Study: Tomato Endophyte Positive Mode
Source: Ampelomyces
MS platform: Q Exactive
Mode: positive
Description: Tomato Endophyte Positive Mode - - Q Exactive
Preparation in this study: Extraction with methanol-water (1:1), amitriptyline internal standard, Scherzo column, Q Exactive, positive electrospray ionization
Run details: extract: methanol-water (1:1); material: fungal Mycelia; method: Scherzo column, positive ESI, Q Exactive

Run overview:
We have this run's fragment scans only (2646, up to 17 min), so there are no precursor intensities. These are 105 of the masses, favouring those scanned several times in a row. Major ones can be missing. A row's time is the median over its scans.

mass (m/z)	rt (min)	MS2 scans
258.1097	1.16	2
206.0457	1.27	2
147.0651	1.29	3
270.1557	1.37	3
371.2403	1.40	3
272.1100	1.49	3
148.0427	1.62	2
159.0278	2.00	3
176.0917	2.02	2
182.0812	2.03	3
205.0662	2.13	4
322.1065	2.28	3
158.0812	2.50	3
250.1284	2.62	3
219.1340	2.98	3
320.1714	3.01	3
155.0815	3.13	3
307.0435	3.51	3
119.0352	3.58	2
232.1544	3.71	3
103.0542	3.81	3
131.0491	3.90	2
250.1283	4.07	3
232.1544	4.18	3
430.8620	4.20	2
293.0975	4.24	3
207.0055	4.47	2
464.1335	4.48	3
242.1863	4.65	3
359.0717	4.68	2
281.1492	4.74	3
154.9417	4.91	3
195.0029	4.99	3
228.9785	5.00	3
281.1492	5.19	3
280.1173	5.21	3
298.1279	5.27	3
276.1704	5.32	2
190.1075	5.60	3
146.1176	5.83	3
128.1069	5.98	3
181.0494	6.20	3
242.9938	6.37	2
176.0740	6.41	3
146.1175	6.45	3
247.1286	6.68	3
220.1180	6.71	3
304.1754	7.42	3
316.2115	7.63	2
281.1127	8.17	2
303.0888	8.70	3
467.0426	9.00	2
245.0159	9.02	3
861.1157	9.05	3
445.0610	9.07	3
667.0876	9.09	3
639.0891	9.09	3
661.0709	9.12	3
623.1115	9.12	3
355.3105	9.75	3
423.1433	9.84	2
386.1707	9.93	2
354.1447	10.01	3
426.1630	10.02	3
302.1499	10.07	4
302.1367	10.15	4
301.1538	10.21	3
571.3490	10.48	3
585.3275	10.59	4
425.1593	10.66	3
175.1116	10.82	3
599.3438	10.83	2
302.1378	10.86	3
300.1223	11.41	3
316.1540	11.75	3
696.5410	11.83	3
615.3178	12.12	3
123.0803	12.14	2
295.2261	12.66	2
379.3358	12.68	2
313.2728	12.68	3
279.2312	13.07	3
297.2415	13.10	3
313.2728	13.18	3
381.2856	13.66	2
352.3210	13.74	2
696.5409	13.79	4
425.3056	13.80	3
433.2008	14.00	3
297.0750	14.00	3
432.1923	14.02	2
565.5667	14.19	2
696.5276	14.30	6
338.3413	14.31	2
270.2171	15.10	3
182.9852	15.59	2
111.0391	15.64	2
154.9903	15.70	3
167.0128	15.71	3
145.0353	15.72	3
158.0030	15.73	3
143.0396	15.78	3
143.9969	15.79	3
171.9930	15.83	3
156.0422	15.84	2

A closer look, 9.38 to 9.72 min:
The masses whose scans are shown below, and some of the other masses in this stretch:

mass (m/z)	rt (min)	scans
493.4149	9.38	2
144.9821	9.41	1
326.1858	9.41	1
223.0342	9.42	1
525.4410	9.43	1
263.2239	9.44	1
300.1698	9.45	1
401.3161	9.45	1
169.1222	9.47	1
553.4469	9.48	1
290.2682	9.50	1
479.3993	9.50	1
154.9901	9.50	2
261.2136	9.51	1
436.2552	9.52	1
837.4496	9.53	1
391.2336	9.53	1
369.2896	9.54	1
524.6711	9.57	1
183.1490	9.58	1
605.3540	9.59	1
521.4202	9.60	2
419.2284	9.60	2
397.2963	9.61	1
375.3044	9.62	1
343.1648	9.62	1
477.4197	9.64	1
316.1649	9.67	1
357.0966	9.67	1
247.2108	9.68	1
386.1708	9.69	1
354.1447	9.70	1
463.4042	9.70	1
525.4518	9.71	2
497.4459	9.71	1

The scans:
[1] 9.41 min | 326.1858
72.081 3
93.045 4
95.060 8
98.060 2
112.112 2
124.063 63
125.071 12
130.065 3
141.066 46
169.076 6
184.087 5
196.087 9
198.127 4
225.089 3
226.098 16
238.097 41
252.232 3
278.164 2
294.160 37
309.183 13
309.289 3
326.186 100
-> C19H24N3O2+; most likely C19H23N3O2 as [M+H]+. No structure assigned. (p = 0.95).
Annotated peaks: 93.045 = C5H5N2+ | 95.060 = C5H7N2+ | 124.063 = C6H8N2O+• | 125.071 = C6H9N2O+ | 130.065 = C9H8N+ (C10H16N2O2 lost) | 141.066 = C6H9N2O2+ (C13H15N lost) | 169.076 = C11H9N2+ (C8H15NO2 lost) | 184.087 = C11H10N3+ (C8H14O2 lost) | 196.087 = C12H10N3+ (C7H14O2 lost) | 198.127 = C14H16N+ (C5H8N2O2 lost) | 226.098 = C13H12N3O+ (C6H12O lost) | 238.097 = C14H12N3O+ (C5H12O lost) | 294.160 = C18H20N3O+ (CH4O lost) | 309.183 = C19H23N3O+• | 326.186 = C19H24N3O2+ (precursor)

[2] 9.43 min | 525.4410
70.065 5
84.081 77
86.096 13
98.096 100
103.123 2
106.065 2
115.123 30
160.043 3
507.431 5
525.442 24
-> Formula C34H56N2O2 ([M+H]+), rings plus double bonds: 8. No structure assigned.
Annotated peaks: 70.065 = C4H8N+ | 84.081 = C5H10N+ | 86.096 = C5H12N+ | 98.096 = C6H12N+ | 115.123 = C6H15N2+ | 507.431 = C34H55N2O+ (H2O lost) | 525.442 = C34H57N2O2+ (precursor)

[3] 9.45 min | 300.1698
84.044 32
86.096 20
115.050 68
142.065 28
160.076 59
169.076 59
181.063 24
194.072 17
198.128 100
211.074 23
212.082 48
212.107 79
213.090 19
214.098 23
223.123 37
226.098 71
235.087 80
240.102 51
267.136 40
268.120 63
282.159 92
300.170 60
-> Likely calcium adduct ion: CaC11H29N2O3Na+. (p = 0.55)

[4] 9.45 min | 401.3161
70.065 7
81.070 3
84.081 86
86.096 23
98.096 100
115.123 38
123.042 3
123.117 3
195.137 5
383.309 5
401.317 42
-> Best formula C25H40N2O2 as [M+H]+; not identified further.
Annotated peaks: 70.065 = C4H8N+ | 84.081 = C5H10N+ | 86.096 = C5H12N+ | 98.096 = C6H12N+ | 115.123 = C6H15N2+ | 195.137 = C12H19O2+ | 401.317 = C25H41N2O2+ (precursor)

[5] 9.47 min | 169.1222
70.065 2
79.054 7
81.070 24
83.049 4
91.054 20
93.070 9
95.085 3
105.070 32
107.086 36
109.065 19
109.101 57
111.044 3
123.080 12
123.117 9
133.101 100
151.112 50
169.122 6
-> The ion is C10H17O2+. (p = 1.00).
Annotated peaks: 79.054 = C6H7+ (C4H10O2 lost) | 81.070 = C6H9+ (C4H8O2 lost) | 83.049 = C5H7O+ (C5H10O lost) | 91.054 = C7H7+ | 93.070 = C7H9+ (C3H8O2 lost) | 105.070 = C8H9+ | 107.086 = C8H11+ (C2H6O2 lost) | 109.065 = C7H9O+ (C3H8O lost) | 109.101 = C8H13+ (C2H4O2 lost) | 123.080 = C8H11O+ (C2H6O lost) | 123.117 = C9H15+ (CH2O2 lost) | 133.101 = C10H13+ (2 H2O lost) | 151.112 = C10H15O+ (H2O lost) | 169.122 = C10H17O2+ (precursor)

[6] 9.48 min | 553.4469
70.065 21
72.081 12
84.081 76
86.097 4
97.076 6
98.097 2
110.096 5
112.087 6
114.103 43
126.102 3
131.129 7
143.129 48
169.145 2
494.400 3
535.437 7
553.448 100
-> Ion formula probably C34H57N4O2+. (p = 0.65).
Annotated peaks: 70.065 = C4H8N+ | 72.081 = C4H10N+ | 84.081 = C5H10N+ | 86.097 = C5H12N+ | 97.076 = C5H9N2+ | 110.096 = C7H12N+ | 112.087 = C5H10N3+ | 114.103 = C5H12N3+ | 131.129 = C5H15N4+ | 143.129 = C6H15N4+ | 535.437 = C34H55N4O+ (H2O lost) | 553.448 = C34H57N4O2+ (precursor)

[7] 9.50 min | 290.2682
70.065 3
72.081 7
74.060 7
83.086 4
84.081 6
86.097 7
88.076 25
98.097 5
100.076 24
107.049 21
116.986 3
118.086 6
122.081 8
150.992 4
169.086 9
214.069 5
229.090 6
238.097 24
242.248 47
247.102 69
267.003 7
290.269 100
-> The ion is C16H36NO3+. A better scan would help confirm this.

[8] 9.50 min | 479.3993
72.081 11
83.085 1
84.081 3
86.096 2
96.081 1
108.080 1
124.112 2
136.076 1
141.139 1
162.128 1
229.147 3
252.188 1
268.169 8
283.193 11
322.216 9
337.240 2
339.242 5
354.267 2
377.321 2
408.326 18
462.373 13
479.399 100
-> C32H51N2O+; most likely C32H50N2O as [M+H]+. No structure assigned. (p = 0.84).
Annotated peaks: 72.081 = C4H10N+ | 83.085 = C6H11+ | 84.081 = C5H10N+ | 86.096 = C5H12N+ | 96.081 = C6H10N+ | 124.112 = C8H14N+ | 136.076 = C8H10NO+ | 141.139 = C8H17N2+ | 162.128 = C11H16N+ | 229.147 = C15H19NO+• | 268.169 = C18H22NO+ | 283.193 = C19H25NO+• | 322.216 = C22H28NO+ (C10H23N lost) | 337.240 = C23H31NO+• | 339.242 = C22H31N2O+ (C10H20 lost) | 354.267 = C23H34N2O+• | 377.321 = C28H41+ (C4H10N2O lost) | 408.326 = C28H42NO+ (C4H9N lost) | 462.373 = C32H48NO+ (NH3 lost) | 479.399 = C32H51N2O+ (precursor)

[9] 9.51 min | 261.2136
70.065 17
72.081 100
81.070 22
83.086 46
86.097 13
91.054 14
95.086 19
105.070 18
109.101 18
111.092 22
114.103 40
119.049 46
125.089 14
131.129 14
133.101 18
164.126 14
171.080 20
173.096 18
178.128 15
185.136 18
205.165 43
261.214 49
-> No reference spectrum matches. No formula scored well.

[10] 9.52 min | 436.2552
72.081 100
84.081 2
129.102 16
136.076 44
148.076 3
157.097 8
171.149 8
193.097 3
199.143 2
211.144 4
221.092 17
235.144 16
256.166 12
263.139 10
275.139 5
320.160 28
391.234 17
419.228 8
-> C21H34N5O5+; most likely C21H30N4O5 as [M+NH4]+. No structure assigned. (p = 0.91).
Possible structures for C21H30N4O5 [M+NH4]+ (probability): CC(C)C1NC(=O)CNC(=O)C(Cc2ccc(O)cc2)NC(=O)C(C(C)C)NC1=O (in silico): 17% | CC(C)C1NC(=O)C(Cc2ccc(O)cc2)NC(=O)CNC(=O)C(C(C)C)NC1=O (in silico): 4% | not listed: 79%
Annotated peaks: 72.081 = C4H10N+ | 129.102 = C6H13N2O+ | 136.076 = C8H10NO+ | 157.097 = C7H13N2O2+ | 171.149 = C9H19N2O+ | 211.144 = C11H19N2O2+ | 221.092 = C11H13N2O3+ | 235.144 = C13H19N2O2+ | 256.166 = C12H22N3O3+ (C9H12N2O2 lost) | 263.139 = C14H19N2O3+ (C7H15N3O2 lost) | 275.139 = C15H19N2O3+ (C6H15N3O2 lost) | 320.160 = C16H22N3O4+ (C5H12N2O lost) | 391.234 = C20H31N4O4+ (CH3NO lost) | 419.228 = C21H31N4O5+ (NH3 lost)

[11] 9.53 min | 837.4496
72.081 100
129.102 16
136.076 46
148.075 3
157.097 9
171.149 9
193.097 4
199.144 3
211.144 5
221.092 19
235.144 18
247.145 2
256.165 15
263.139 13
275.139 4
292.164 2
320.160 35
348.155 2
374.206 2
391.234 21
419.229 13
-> Comes out with scan 10, and together they fit one molecule, C21H30N4O5, as [M+NH4]+ there and [2M+H]+ here. That would make the ion C42H61N8O10+.
Annotated peaks: 72.081 = C4H10N+ | 129.102 = C6H13N2O+ | 136.076 = C8H10NO+ | 157.097 = C7H13N2O2+ | 171.149 = C9H19N2O+ | 211.144 = C11H19N2O2+ | 221.092 = C11H13N2O3+ | 235.144 = C13H19N2O2+ | 256.165 = C12H22N3O3+ | 263.139 = C14H19N2O3+ | 275.139 = C15H19N2O3+ | 320.160 = C16H22N3O4+

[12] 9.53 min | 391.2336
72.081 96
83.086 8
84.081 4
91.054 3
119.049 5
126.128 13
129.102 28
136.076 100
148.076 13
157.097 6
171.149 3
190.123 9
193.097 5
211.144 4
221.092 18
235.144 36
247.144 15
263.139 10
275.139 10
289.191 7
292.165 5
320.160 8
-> The ion is C20H31N4O4+. (p = 0.97).
Annotated peaks: 72.081 = C4H10N+ | 83.086 = C6H11+ | 119.049 = C8H7O+ | 126.128 = C8H16N+ | 129.102 = C6H13N2O+ | 136.076 = C8H10NO+ | 148.076 = C9H10NO+ | 157.097 = C7H13N2O2+ | 190.123 = C12H16NO+ | 193.097 = C10H13N2O2+ (C10H18N2O2 lost) | 221.092 = C11H13N2O3+ (C9H18N2O lost) | 235.144 = C13H19N2O2+ (C7H12N2O2 lost) | 247.144 = C14H19N2O2+ (C6H12N2O2 lost) | 263.139 = C14H19N2O3+ (C6H12N2O lost) | 275.139 = C15H19N2O3+ (C5H12N2O lost) | 289.191 = C17H25N2O2+ (C3H6N2O2 lost) | 292.165 = C15H22N3O3+ (C5H9NO lost) | 320.160 = C16H22N3O4+ (C4H9N lost)

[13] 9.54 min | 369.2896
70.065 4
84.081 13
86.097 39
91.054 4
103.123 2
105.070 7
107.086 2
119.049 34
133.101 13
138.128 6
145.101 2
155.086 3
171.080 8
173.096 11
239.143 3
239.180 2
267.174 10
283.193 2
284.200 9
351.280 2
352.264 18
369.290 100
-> The ion is C24H37N2O+. (p = 0.96).
Annotated peaks: 70.065 = C4H8N+ | 84.081 = C5H10N+ | 86.097 = C5H12N+ | 91.054 = C7H7+ | 103.123 = C5H15N2+ | 105.070 = C8H9+ | 107.086 = C8H11+ | 119.049 = C8H7O+ | 133.101 = C10H13+ | 138.128 = C9H16N+ | 145.101 = C11H13+ | 155.086 = C12H11+ | 171.080 = C12H11O+ (C12H26N2 lost) | 173.096 = C12H13O+ (C12H24N2 lost) | 239.143 = C17H19O+ (C7H18N2 lost) | 239.180 = C18H23+ (C6H14N2O lost) | 267.174 = C19H23O+ (C5H14N2 lost) | 284.200 = C19H26NO+ (C5H11N lost) | 351.280 = C24H35N2+ (H2O lost) | 352.264 = C24H34NO+ (NH3 lost) | 369.290 = C24H37N2O+ (precursor)

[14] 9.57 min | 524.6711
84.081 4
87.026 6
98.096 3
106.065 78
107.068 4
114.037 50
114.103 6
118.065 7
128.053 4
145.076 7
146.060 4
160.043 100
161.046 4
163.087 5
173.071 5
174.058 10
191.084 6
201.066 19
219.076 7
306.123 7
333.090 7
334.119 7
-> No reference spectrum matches. No formula scored well. By mass alone: 145.076 C9H9N2+, 118.065 C8H8N+, 114.103 C5H12N3+, 106.065 C7H8N+.

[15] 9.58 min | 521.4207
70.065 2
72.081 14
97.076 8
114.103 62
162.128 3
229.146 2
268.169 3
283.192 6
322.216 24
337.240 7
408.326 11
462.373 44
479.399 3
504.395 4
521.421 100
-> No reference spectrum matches. Ranked ion formulas (unconfirmed): C33H53N4O+ 0.86. If right, neutral C33H52N4O, [M+H]+. If C33H53N4O+: peaks explained: 504.395 C33H50N3O+, 479.399 C32H51N2O+, 462.373 C32H48NO+, 408.326 C28H42NO+, 337.240 C21H29N4+, 322.216 C22H28NO+, 283.192 C17H23N4+, 268.169 C18H22NO+, 162.128 C11H16N+, 114.103 C5H12N3+, 97.076 C5H9N2+, 72.081 C4H10N+.

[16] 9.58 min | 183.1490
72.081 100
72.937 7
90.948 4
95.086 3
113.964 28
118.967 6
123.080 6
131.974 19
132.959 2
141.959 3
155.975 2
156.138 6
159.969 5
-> C10H19N2O+; most likely C10H18N2O as [M+H]+. No structure assigned. (p = 0.80).
Annotated peaks: 72.081 = C4H10N+ (C6H9NO lost) | 123.080 = C8H11O+ (C2H8N2 lost) | 156.138 = C9H18NO+ (HCN lost)

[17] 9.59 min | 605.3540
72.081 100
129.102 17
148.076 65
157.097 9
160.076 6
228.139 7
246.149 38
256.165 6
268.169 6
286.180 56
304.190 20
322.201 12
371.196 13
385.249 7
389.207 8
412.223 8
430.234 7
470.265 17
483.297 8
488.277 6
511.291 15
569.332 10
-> C31H49N4O8+; most likely C31H48N4O8 as [M+H]+. No structure assigned. (p = 0.82).
Annotated peaks: 72.081 = C4H10N+ | 129.102 = C6H13N2O+ | 148.076 = C9H10NO+ | 157.097 = C7H13N2O2+ | 160.076 = C10H10NO+ | 228.139 = C15H18NO+ | 246.149 = C15H20NO2+ | 256.165 = C12H22N3O3+ | 268.169 = C18H22NO+ | 286.180 = C18H24NO2+ | 304.190 = C18H26NO3+ | 322.201 = C18H28NO4+ | 371.196 = C21H27N2O4+ | 385.249 = C23H33N2O3+ | 389.207 = C21H29N2O5+ | 412.223 = C23H30N3O4+ (C8H19NO4 lost) | 430.234 = C23H32N3O5+ (C8H17NO3 lost) | 470.265 = C26H36N3O5+ (C5H13NO3 lost) | 511.291 = C28H39N4O5+ | 569.332 = C31H45N4O6+ (2 H2O lost)

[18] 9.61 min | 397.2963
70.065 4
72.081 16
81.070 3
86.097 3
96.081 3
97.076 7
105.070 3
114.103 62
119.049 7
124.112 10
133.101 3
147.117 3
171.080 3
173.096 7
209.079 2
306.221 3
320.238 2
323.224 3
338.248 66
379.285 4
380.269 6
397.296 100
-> C24H37N4O+; most likely C24H36N4O as [M+H]+. No structure assigned. (p = 0.79).
Annotated peaks: 70.065 = C4H8N+ | 72.081 = C4H10N+ | 81.070 = C6H9+ | 86.097 = C5H12N+ | 96.081 = C6H10N+ | 97.076 = C5H9N2+ | 105.070 = C8H9+ | 114.103 = C5H12N3+ | 119.049 = C8H7O+ | 124.112 = C8H14N+ | 133.101 = C10H13+ | 147.117 = C11H15+ | 171.080 = C12H11O+ | 173.096 = C12H13O+ | 306.221 = C22H28N+ (C2H9N3O lost) | 323.224 = C20H27N4+ (C4H10O lost) | 338.248 = C23H32NO+ (CH5N3 lost) | 379.285 = C24H35N4+ (H2O lost) | 380.269 = C24H34N3O+ (NH3 lost) | 397.296 = C24H37N4O+ (precursor)

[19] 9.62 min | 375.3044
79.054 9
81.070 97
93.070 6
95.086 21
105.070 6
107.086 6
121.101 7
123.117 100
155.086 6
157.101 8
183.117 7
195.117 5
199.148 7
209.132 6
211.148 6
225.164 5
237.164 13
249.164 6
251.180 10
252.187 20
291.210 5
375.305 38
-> Ion formula probably C28H39+. (p = 0.89).
Annotated peaks: 79.054 = C6H7+ | 81.070 = C6H9+ | 93.070 = C7H9+ | 95.086 = C7H11+ | 105.070 = C8H9+ | 107.086 = C8H11+ | 121.101 = C9H13+ | 123.117 = C9H15+ | 155.086 = C12H11+ | 157.101 = C12H13+ | 183.117 = C14H15+ (C14H24 lost) | 195.117 = C15H15+ (C13H24 lost) | 199.148 = C15H19+ (C13H20 lost) | 209.132 = C16H17+ (C12H22 lost) | 211.148 = C16H19+ (C12H20 lost) | 225.164 = C17H21+ (C11H18 lost) | 237.164 = C18H21+ (C10H18 lost) | 249.164 = C19H21+ (C9H18 lost) | 251.180 = C19H23+ (C9H16 lost) | 252.187 = C19H24+• | 291.210 = C22H27+ (C6H12 lost) | 375.305 = C28H39+ (precursor)

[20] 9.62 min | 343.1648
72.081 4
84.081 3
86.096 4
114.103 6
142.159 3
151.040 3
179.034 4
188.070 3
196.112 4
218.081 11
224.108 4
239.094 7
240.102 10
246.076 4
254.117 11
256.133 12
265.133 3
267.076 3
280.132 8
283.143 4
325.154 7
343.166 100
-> C19H23N2O4+; most likely C19H22N2O4 as [M+H]+. No structure assigned. (p = 0.82).
Annotated peaks: 72.081 = C4H10N+ | 84.081 = C5H10N+ | 86.096 = C5H12N+ | 151.040 = C8H7O3+ (C11H16N2O lost) | 179.034 = C9H7O4+ (C10H16N2 lost) | 188.070 = C11H10NO2+ (C8H13NO2 lost) | 196.112 = C14H14N+ (C5H9NO4 lost) | 218.081 = C12H12NO3+ (C7H11NO lost) | 224.108 = C15H14NO+ (C4H9NO3 lost) | 239.094 = C15H13NO2+• | 240.102 = C15H14NO2+ (C4H9NO2 lost) | 246.076 = C13H12NO4+ (C6H11N lost) | 254.117 = C16H16NO2+ (C3H7NO2 lost) | 256.133 = C16H18NO2+ (C3H5NO2 lost) | 265.133 = C17H17N2O+ (C2H6O3 lost) | 280.132 = C18H18NO2+ (CH5NO2 lost) | 325.154 = C19H21N2O3+ (H2O lost) | 343.166 = C19H23N2O4+ (precursor)

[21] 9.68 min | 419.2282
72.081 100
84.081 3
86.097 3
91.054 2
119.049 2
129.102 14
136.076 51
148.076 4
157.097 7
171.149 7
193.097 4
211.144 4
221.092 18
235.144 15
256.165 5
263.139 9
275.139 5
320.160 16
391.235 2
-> C21H31N4O5+; most likely C21H30N4O5 as [M+H]+. No structure assigned. (p = 0.97). Likely class: Carboxylic acids and derivatives.
Possible structures for C21H30N4O5 [M+H]+ (probability): CC(C)C1NC(=O)CNC(=O)C(Cc2ccc(O)cc2)NC(=O)C(C(C)C)NC1=O (in silico): 17% | CC(C)C1NC(=O)C(Cc2ccc(O)cc2)NC(=O)CNC(=O)C(C(C)C)NC1=O (in silico): 7% | not listed: 76%
Annotated peaks: 72.081 = C4H10N+ | 129.102 = C6H13N2O+ | 136.076 = C8H10NO+ | 157.097 = C7H13N2O2+ | 171.149 = C9H19N2O+ | 211.144 = C11H19N2O2+ | 221.092 = C11H13N2O3+ (C10H18N2O2 lost) | 235.144 = C13H19N2O2+ (C8H12N2O3 lost) | 256.165 = C12H22N3O3+ (C9H9NO2 lost) | 263.139 = C14H19N2O3+ (C7H12N2O2 lost) | 275.139 = C15H19N2O3+ (C6H12N2O2 lost) | 320.160 = C16H22N3O4+ (C5H9NO lost)

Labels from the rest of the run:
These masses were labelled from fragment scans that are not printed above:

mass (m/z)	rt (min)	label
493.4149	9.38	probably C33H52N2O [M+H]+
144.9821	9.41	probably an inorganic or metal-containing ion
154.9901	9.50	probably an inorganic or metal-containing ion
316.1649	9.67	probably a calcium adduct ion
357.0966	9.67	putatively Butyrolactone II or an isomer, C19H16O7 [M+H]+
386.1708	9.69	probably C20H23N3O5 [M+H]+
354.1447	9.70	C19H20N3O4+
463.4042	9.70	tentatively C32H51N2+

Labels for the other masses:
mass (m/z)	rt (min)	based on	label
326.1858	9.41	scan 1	probably C19H23N3O2 [M+H]+
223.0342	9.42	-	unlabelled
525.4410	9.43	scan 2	probably C34H56N2O2 [M+H]+
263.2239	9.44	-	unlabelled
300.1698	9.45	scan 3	probably a calcium adduct ion
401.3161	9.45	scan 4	probably C25H40N2O2 [M+H]+
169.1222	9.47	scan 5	C10H17O2+
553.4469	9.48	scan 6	tentatively C34H57N4O2+
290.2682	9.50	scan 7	probably C16H36NO3+
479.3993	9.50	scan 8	probably C32H50N2O [M+H]+
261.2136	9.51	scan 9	unlabelled
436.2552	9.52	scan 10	probably C21H30N4O5 [M+NH4]+
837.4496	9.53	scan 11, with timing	probably [2M+H]+ of the molecule that gives 419.2284 (C21H30N4O5)
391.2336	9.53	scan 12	C20H31N4O4+
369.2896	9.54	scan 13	C24H37N2O+
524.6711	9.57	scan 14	unlabelled
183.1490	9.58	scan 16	probably C10H18N2O [M+H]+
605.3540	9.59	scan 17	probably C31H48N4O8 [M+H]+
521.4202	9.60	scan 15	unlabelled
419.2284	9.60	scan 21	probably C21H30N4O5 [M+H]+
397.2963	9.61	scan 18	probably C24H36N4O [M+H]+
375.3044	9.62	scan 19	tentatively C28H39+
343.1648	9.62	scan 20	probably C19H22N2O4 [M+H]+
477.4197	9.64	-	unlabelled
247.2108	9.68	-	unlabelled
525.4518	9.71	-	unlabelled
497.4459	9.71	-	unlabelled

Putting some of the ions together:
- At 9.60 min, 2 masses probably come from one molecule, C21H30N4O5: 419.2284 [M+H]+ and 837.4496 [2M+H]+.